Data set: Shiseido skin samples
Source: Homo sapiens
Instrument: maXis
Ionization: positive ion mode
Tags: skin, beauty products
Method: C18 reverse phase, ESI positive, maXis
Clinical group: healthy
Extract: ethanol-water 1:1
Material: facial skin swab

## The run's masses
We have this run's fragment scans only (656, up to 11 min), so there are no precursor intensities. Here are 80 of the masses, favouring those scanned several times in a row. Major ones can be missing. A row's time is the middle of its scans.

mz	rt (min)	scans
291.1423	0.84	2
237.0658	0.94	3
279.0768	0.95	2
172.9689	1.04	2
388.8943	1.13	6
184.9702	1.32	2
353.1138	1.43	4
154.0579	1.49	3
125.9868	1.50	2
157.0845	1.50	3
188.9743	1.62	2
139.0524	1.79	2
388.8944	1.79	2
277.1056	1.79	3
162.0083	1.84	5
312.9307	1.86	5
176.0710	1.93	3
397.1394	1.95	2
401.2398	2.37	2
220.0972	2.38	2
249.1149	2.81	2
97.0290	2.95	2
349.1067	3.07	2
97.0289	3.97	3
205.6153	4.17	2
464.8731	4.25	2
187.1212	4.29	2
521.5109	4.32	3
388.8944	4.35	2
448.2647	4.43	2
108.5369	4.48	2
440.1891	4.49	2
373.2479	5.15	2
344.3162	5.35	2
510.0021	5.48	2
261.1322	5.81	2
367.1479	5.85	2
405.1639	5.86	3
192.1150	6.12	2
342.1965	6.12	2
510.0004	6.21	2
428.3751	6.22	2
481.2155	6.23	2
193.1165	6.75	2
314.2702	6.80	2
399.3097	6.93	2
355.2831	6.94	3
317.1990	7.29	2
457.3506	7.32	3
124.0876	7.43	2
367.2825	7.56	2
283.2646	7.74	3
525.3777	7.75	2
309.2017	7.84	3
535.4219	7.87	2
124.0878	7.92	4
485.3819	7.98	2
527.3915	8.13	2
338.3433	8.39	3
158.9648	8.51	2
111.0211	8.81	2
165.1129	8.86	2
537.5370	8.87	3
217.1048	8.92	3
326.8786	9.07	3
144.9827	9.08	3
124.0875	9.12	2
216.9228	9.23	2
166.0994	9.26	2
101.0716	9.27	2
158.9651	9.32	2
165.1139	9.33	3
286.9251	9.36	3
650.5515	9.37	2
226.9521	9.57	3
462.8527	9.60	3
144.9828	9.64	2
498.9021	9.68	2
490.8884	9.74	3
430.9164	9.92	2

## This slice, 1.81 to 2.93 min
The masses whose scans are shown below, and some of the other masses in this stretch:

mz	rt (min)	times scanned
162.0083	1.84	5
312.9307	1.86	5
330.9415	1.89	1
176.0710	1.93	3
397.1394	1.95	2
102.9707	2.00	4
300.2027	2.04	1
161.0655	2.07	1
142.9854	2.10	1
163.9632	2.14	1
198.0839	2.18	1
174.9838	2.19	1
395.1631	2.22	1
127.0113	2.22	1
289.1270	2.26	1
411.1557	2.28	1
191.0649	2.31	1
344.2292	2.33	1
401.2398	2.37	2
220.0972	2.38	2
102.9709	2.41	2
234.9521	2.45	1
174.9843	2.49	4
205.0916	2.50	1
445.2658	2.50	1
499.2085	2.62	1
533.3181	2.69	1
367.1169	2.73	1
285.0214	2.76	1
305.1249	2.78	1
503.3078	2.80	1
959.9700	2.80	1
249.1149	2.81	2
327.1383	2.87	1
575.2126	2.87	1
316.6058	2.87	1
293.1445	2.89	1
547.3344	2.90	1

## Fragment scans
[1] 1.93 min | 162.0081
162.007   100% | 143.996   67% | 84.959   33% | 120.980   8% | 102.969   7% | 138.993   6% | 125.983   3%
Reads as inorganic or metal-containing ion.

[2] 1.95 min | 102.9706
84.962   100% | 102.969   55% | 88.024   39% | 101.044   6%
Reads as inorganic or metal-containing ion. This scan alone may not settle the call.

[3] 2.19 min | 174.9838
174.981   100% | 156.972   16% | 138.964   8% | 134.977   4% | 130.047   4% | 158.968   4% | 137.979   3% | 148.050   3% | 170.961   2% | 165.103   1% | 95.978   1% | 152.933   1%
Reads as inorganic or metal-containing ion. This scan alone may not settle the call.

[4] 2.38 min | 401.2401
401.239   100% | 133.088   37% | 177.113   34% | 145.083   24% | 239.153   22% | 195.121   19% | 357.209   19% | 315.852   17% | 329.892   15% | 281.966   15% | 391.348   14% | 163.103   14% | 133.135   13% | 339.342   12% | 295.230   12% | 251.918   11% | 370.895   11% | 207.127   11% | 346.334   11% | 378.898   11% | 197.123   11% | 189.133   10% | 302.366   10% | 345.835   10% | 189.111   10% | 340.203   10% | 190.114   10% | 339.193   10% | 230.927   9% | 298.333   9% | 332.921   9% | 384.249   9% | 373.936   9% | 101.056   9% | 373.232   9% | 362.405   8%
Ion formula C17H37O10+; adduct and structure open. This scan alone may not settle the call. Some main peaks are unassigned, so the spectrum may be mixed.

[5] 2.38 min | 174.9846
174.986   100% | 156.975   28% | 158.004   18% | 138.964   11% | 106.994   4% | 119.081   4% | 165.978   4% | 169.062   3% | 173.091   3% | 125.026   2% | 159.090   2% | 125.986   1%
Reads as inorganic or metal-containing ion.

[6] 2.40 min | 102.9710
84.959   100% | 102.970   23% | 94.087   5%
Reads as inorganic or metal-containing ion. This scan alone may not settle the call.

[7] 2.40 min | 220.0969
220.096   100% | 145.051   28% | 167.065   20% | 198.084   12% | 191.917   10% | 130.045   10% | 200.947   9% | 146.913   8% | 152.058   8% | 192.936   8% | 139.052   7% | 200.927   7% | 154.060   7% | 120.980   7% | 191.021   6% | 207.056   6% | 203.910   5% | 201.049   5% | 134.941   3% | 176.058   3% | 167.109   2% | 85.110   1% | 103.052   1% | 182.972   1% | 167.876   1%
Tentative composition C12H14NO3+. This scan alone may not settle the call.

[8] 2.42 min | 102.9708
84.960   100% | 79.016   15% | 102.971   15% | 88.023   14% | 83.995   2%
Reads as inorganic or metal-containing ion. This scan alone may not settle the call.

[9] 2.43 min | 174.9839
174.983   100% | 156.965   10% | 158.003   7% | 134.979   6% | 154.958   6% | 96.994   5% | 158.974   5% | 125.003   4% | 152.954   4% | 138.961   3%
Reads as inorganic or metal-containing ion. This scan alone may not settle the call.

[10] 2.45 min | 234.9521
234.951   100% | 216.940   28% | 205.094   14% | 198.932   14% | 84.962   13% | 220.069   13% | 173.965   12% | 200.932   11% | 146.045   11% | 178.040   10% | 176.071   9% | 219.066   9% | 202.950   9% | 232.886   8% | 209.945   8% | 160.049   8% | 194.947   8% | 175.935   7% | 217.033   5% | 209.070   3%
Precursor loses H2O to 216.940, 2 H2O to 198.932. No formula scored well. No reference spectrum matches.

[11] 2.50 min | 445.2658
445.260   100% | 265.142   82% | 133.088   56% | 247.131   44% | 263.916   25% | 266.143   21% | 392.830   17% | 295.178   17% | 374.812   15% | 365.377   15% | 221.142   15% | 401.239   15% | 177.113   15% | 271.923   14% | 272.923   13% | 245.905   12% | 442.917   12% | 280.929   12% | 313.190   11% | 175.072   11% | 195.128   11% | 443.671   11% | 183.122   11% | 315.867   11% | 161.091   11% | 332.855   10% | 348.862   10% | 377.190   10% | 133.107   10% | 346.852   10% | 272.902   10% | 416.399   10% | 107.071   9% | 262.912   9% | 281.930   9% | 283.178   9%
Tentative composition C19H41O11+. This scan alone may not settle the call. Some main peaks are unassigned, so the spectrum may be mixed.

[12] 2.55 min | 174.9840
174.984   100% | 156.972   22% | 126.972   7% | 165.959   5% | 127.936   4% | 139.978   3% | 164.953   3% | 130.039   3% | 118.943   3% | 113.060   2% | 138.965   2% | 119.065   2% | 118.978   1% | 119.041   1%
Reads as inorganic or metal-containing ion. This scan alone may not settle the call.

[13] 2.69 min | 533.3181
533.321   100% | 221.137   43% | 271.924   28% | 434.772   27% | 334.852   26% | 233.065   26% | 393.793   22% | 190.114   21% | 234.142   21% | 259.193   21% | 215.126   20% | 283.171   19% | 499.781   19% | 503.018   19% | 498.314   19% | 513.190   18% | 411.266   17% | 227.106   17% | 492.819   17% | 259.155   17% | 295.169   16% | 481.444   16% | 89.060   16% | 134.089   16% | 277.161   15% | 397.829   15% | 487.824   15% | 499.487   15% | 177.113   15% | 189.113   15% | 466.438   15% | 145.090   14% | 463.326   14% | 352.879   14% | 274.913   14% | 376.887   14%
Tentative composition C23H49O13+. This scan alone may not settle the call. Some main peaks are unassigned, so the spectrum may be mixed.

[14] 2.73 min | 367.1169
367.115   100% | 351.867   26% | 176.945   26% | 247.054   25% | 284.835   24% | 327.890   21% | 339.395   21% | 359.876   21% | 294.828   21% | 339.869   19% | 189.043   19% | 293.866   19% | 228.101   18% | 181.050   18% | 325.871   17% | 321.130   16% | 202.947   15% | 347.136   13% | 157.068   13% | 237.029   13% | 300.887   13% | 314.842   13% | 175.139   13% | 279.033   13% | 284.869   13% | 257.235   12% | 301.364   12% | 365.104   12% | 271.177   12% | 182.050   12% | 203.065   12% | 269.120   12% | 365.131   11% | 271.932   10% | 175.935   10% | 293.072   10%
Ion formula C19H20NaO6+; adduct and structure open. Another ion of the same compound would help confirm this. Some main peaks are unassigned, so the spectrum may be mixed.

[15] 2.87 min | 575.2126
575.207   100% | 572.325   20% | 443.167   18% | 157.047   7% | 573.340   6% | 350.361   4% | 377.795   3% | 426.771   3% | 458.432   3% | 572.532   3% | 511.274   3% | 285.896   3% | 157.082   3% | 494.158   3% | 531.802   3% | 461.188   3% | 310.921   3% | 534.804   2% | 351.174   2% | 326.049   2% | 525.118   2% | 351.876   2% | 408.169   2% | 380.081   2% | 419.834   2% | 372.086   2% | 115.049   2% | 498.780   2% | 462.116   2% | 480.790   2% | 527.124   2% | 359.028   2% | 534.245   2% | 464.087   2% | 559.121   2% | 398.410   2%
Precursor loses C5H8O4 to 443.167. No formula scored well. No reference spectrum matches.

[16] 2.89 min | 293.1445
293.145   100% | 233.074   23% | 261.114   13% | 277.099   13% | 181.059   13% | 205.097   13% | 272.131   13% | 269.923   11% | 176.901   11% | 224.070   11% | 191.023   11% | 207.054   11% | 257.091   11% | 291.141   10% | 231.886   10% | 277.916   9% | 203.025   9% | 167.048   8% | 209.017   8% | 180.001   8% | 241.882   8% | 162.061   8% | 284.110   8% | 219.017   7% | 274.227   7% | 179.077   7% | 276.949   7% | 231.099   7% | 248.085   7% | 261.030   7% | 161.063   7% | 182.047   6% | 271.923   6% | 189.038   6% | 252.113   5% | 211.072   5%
Precursor loses C2H7N to 248.085. No formula scored well. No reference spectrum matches.

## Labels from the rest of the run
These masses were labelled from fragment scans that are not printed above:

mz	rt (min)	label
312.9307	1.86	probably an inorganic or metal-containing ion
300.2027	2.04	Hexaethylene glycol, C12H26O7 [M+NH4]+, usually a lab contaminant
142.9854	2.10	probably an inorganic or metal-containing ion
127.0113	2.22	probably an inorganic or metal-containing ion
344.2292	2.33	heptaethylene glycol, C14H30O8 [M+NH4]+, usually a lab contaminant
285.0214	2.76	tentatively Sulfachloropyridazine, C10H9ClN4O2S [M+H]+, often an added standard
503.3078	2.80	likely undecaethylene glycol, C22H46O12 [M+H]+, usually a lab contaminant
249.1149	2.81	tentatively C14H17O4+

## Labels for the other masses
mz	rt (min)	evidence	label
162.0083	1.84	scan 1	probably an inorganic or metal-containing ion
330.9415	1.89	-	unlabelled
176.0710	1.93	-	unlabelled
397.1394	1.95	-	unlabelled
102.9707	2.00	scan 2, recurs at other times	probably an inorganic or metal-containing ion (perhaps background, or a peak's tail)
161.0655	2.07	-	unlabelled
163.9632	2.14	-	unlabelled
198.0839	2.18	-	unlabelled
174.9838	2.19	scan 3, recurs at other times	probably an inorganic or metal-containing ion (perhaps background, or a peak's tail)
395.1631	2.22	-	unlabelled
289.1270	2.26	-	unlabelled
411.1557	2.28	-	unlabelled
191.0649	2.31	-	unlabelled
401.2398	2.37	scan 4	probably C17H37O10+ (the spectrum may be mixed)
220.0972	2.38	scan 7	tentatively C12H14NO3+
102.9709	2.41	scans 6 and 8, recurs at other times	probably an inorganic or metal-containing ion (perhaps background, or a peak's tail)
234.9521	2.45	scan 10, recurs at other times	unlabelled (perhaps background, or a peak's tail)
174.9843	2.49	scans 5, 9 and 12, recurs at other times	probably an inorganic or metal-containing ion (perhaps background, or a peak's tail)
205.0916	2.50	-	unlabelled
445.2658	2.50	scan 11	tentatively C19H41O11+ (the spectrum may be mixed)
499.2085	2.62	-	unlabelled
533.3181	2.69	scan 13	tentatively C23H49O13+ (the spectrum may be mixed)
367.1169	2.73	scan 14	probably C19H20NaO6+ (the spectrum may be mixed)
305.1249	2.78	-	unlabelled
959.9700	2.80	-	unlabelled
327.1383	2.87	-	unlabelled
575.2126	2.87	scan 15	unlabelled
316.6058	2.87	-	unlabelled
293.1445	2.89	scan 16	unlabelled
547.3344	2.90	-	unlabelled